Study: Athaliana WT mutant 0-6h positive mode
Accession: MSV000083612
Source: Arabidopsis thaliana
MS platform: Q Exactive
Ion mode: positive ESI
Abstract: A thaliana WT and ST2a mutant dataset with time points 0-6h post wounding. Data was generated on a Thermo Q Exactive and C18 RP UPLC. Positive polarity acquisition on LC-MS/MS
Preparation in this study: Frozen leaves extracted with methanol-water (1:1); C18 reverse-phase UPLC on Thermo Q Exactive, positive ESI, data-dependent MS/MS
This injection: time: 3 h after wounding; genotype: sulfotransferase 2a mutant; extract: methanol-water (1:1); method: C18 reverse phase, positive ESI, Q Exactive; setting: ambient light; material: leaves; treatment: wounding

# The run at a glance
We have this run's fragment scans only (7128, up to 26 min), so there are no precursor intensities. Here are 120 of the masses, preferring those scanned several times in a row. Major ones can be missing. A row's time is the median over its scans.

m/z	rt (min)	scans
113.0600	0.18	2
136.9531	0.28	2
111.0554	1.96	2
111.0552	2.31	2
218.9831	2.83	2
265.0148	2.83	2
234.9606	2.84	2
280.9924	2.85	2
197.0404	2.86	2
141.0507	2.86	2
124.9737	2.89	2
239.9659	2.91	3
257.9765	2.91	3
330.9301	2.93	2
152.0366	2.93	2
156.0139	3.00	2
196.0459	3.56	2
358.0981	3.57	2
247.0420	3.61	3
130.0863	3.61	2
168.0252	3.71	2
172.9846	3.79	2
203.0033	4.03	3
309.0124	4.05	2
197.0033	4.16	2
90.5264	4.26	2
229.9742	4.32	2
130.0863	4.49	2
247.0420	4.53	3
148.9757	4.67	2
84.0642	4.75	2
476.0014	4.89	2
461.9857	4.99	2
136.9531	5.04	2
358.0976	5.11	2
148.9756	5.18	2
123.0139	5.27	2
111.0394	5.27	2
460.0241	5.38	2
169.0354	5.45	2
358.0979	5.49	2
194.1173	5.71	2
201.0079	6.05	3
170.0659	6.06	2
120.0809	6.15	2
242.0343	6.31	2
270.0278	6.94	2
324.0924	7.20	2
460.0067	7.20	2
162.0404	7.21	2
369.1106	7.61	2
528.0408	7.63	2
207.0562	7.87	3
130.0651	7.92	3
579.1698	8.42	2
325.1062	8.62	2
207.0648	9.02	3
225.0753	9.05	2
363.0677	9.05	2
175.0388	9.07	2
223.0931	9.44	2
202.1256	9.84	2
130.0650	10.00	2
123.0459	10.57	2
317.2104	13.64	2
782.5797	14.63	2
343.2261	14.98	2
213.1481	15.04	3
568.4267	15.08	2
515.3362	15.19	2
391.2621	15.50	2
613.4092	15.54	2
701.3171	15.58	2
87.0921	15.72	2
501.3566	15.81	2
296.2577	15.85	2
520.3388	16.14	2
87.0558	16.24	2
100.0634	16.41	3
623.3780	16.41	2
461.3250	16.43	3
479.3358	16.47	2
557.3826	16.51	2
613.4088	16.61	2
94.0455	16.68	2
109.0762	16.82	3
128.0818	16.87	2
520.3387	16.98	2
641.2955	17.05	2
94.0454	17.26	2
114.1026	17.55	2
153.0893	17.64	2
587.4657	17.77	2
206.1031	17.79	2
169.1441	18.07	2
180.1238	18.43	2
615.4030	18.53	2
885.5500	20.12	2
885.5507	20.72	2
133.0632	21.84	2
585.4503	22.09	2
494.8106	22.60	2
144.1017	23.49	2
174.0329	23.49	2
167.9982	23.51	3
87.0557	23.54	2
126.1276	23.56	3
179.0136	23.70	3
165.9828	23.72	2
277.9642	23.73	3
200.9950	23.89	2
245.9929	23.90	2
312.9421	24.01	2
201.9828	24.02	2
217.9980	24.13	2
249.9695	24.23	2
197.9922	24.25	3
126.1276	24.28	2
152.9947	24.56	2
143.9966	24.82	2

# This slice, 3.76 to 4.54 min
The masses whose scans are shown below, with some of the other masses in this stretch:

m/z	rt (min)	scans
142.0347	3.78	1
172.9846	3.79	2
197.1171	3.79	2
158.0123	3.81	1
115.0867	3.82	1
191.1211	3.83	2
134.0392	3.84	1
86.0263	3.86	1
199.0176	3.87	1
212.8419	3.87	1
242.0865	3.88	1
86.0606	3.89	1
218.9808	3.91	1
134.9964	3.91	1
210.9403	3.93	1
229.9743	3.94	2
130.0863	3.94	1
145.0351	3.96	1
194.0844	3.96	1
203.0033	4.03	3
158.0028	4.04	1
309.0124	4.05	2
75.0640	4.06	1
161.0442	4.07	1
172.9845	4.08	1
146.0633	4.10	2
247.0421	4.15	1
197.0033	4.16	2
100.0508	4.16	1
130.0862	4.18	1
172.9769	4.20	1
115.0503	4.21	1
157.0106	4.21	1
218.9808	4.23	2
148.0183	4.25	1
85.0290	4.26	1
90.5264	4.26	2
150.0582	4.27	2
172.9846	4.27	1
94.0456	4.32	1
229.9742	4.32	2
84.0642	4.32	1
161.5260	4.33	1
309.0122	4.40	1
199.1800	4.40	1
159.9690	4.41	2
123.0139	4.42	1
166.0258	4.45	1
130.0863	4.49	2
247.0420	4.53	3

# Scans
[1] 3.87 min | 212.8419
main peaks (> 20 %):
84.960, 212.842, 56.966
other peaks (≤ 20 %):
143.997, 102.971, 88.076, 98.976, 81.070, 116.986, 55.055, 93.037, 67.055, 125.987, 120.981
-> No confident formula. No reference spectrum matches.

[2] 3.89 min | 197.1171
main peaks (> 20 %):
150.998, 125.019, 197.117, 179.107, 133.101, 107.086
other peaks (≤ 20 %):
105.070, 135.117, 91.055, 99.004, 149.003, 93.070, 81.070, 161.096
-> C11H17O3+; most likely C11H16O3 as [M+H]+. No structure assigned.

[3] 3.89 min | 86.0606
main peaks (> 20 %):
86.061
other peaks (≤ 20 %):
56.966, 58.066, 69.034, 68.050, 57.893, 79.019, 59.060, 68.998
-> Losses from the precursor: NH3 to 69.034, H2O to 68.050, CO to 58.066. Small ions: 69.034 C4H5O+, 68.050 C4H6N+, 58.066 C3H8N+. No confident formula. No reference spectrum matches.

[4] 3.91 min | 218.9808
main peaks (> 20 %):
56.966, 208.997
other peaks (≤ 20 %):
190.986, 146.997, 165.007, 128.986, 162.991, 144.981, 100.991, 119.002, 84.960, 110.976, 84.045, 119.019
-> Probably not a sample metabolite as such: calcium adduct ion, CaC5H7O7+. Estimated probability 0.85.

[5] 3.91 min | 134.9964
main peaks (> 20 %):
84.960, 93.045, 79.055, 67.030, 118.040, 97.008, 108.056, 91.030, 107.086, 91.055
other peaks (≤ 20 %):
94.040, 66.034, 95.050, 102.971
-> Losses from the precursor: CH4O to 102.971. Small ions: 67.030 C3H3N2+. No confident formula. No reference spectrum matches.

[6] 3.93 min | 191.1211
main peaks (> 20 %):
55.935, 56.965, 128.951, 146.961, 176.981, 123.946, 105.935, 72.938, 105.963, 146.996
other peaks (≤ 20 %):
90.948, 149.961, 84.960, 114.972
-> No confident formula. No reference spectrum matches.

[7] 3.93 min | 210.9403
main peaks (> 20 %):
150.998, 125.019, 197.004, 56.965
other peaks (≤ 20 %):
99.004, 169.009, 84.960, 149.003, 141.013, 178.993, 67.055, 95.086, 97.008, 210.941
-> No confident formula. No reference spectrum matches.

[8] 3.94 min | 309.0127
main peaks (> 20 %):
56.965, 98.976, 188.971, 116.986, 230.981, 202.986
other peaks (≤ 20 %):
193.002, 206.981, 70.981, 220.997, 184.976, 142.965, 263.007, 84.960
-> Likely inorganic or metal-containing ion. Estimated probability 0.80.

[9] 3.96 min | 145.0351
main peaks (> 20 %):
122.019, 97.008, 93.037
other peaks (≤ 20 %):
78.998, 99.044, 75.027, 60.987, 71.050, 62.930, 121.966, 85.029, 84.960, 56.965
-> No confident formula. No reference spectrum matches.

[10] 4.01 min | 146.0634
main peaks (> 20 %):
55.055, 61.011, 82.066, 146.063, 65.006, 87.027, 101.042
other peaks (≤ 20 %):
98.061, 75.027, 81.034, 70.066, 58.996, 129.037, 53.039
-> [M+H]+ of C6H11NOS; best candidate, uncertain: 5-methylsulfinylpentyl nitrile, C[S+]([O-])CCCCC#N. Estimated probability 0.66. Likely class: Sulfoxides.
Chance of each structure for C6H11NOS [M+H]+:
  5-methylsulfinylpentyl nitrile, C[S+]([O-])CCCCC#N 0.66
  not listed 0.34
Assigned peaks:
  m/z 53.039 C4H5+ (C2H7NOS lost)
  m/z 55.055 C4H7+ (C2H5NOS lost)
  m/z 58.996 C2H3S+ (C4H9NO lost)
  m/z 61.011 C2H5S+ (C4H7NO lost)
  m/z 65.006 CH5OS+ (C5H7N lost)
  m/z 70.066 C4H8N+ (C2H4OS lost)
  m/z 75.027 C3H7S+ (C3H5NO lost)
  m/z 81.034 C5H5O+
  m/z 82.066 C5H8N+ (CH4OS lost)
  m/z 87.027 C4H7S+ (C2H5NO lost)
  m/z 98.061 C5H8NO+ (CH4S lost)
  m/z 101.042 C5H9S+ (CH3NO lost)
  m/z 129.037 C6H9OS+ (NH3 lost)
  m/z 146.063 C6H12NOS+ precursor

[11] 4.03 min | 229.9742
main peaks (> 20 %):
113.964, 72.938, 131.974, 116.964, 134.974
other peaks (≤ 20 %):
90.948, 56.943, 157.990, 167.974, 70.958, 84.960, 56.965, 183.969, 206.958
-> Likely inorganic or metal-containing ion. Estimated probability 0.80.

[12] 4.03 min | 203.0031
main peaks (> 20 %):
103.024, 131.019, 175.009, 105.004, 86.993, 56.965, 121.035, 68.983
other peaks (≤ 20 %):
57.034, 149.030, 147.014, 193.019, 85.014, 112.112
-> Losses from the precursor: CO to 175.009. Small ions: 57.034 C3H5O+. No confident formula. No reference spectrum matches.

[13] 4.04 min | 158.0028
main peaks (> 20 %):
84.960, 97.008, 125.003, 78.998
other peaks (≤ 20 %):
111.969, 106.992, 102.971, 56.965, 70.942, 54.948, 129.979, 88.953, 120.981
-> Probably not a sample metabolite as such: calcium adduct ion, CaC6H4N3+. Estimated probability 0.67.

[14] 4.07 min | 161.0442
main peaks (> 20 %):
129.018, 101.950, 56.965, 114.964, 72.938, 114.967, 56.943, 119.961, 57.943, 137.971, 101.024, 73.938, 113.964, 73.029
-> C6H9O5+; most likely C6H8O5 as [M+H]+. No structure assigned. Much of the strong signal is not assigned to this ion.

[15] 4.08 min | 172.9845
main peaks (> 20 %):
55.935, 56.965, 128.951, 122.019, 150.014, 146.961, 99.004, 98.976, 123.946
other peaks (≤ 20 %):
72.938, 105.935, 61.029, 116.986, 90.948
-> Likely inorganic or metal-containing ion. A better scan would help confirm this. Estimated probability 0.78.

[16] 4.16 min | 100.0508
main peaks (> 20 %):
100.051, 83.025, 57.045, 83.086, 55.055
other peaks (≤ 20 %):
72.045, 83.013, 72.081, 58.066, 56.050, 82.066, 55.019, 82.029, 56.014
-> Best ion formula, uncertain: C3H6N3O+. Estimated probability 0.80.
Assigned peaks:
  m/z 56.014 C2H2NO+ (CH4N2 lost)
  m/z 57.045 C2H5N2+ (HNCO lost)
  m/z 83.025 C3H3N2O+ (NH3 lost)
  m/z 100.051 C3H6N3O+ precursor

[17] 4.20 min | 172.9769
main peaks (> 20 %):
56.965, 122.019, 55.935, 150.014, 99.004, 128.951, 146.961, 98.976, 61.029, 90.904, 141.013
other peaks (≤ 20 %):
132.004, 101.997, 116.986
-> Probably not a sample metabolite as such: iron adduct ion, FeC5H6N2Na+. Estimated probability 0.92.

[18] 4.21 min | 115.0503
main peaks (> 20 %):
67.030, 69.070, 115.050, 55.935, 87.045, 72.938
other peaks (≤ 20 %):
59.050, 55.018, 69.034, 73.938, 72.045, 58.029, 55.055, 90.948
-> Best ion formula, uncertain: C4H7N2O2+. Estimated probability 0.66.
Assigned peaks:
  m/z 55.018 C3H3O+ (CH4N2O lost)
  m/z 58.029 C2H4NO+ (C2H3NO lost)
  m/z 59.050 C3H7O+ (CN2O lost)
  m/z 67.030 C3H3N2+ (CH4O2 lost)
  m/z 72.045 C3H6NO+ (HNCO lost)
  m/z 115.050 C4H7N2O2+ precursor

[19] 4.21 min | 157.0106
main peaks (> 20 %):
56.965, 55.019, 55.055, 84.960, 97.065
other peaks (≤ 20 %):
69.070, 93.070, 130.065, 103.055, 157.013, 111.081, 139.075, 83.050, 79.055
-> Small ions: 55.019 C3H3O+. No confident formula. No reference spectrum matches.

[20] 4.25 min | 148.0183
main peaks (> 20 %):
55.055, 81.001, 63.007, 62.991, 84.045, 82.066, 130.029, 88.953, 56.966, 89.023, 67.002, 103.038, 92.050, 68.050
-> Small ions: 84.045 C4H6NO+, 68.050 C4H6N+, 55.055 C4H7+. Possible markers: 84.045 (glutamate or glutamine fragment). No confident formula. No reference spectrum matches.

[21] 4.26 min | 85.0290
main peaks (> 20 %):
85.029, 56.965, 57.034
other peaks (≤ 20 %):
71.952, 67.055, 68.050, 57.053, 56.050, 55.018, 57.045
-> C4H5O2+; most likely C4H4O2 as [M+H]+. No structure assigned.

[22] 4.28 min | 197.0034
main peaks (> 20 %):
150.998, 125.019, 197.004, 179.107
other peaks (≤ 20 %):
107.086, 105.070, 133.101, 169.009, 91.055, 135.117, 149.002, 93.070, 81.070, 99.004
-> Losses from the precursor: CO to 169.009, CH2O2 to 150.998. No confident formula. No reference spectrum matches.

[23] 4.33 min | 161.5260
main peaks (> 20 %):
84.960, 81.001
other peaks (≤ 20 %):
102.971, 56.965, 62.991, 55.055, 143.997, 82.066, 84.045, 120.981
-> No confident formula. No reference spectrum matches.

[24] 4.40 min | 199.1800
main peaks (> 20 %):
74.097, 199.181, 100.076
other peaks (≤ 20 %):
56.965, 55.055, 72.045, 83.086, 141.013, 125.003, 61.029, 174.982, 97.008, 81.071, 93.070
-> Best ion formula, uncertain: C11H23N2O+. Estimated probability 0.59. Likely class: Organic carbonic acids and derivatives.
Chance of each structure for C11H22N2O [M+H]+:
  3-cyclohexyl-1,1-diethylurea, CCN(CC)C(=O)NC1CCCCC1 0.21
  1-butyl-3-cyclohexylurea, CCCCNC(=O)NC1CCCCC1 0.04
  not listed 0.75
Assigned peaks:
  m/z 55.055 C4H7+
  m/z 72.045 C3H6NO+
  m/z 74.097 C4H12N+
  m/z 81.071 C6H9+
  m/z 83.086 C6H11+
  m/z 93.070 C7H9+
  m/z 100.076 C5H10NO+ (C6H13N lost)
  m/z 199.181 C11H23N2O+ precursor

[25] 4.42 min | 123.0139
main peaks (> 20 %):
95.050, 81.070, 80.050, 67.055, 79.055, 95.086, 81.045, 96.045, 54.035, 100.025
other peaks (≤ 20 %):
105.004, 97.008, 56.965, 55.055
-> Losses from the precursor: H2O to 105.004. No confident formula. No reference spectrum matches.

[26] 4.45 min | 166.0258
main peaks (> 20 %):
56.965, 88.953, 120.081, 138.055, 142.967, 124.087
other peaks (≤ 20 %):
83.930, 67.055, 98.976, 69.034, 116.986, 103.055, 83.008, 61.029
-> Small ions: 69.034 C4H5O+, 61.029 C2H5O2+. No confident formula. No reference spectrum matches.

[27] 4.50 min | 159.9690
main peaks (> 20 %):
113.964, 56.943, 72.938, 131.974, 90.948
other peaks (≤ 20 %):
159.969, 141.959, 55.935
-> Likely inorganic or metal-containing ion. Estimated probability 0.80.

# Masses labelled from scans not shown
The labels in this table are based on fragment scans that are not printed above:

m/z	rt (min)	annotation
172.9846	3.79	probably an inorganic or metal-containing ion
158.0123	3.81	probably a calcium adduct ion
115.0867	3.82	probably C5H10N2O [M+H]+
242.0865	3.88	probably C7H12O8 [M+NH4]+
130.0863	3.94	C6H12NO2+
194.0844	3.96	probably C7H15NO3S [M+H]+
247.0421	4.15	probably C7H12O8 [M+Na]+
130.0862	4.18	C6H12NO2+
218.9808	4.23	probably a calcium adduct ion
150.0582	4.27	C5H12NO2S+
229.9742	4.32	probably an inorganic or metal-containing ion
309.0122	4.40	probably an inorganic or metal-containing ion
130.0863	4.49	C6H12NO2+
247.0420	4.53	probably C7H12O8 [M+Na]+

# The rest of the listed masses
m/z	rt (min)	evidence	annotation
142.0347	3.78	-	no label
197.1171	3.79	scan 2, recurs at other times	probably C11H16O3 [M+H]+ (perhaps background, or a peak's tail)
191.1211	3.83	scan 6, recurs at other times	no label (perhaps background, or a peak's tail)
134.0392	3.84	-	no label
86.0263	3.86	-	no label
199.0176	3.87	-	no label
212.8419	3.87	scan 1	no label
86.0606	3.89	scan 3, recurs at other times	no label (perhaps background, or a peak's tail)
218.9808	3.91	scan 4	probably a calcium adduct ion
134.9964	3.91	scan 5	no label
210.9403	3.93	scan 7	no label
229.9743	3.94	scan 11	probably an inorganic or metal-containing ion
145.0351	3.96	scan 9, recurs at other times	no label (perhaps background, or a peak's tail)
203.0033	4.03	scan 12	no label
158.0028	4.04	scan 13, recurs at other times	probably a calcium adduct ion (perhaps background, or a peak's tail)
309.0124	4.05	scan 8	probably an inorganic or metal-containing ion
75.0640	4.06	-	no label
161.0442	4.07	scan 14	probably C6H8O5 [M+H]+ (the spectrum may be mixed)
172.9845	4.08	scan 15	probably an inorganic or metal-containing ion
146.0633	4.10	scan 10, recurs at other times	tentatively 5-methylsulfinylpentyl nitrile, C6H11NOS [M+H]+ (perhaps background, or a peak's tail)
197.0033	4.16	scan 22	no label
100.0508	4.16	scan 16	tentatively C3H6N3O+
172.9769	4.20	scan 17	probably an iron adduct ion
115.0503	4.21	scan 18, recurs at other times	tentatively C4H7N2O2+ (perhaps background, or a peak's tail)
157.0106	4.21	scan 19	no label
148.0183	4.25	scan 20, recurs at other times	no label (perhaps background, or a peak's tail)
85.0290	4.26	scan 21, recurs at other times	probably C4H4O2 [M+H]+ (perhaps background, or a peak's tail)
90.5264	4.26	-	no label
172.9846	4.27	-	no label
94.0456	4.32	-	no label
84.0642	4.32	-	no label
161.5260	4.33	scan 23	no label
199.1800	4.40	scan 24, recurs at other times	tentatively C11H23N2O+ (perhaps background, or a peak's tail)
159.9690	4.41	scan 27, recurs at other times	probably an inorganic or metal-containing ion (perhaps background, or a peak's tail)
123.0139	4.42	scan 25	no label
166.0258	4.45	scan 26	no label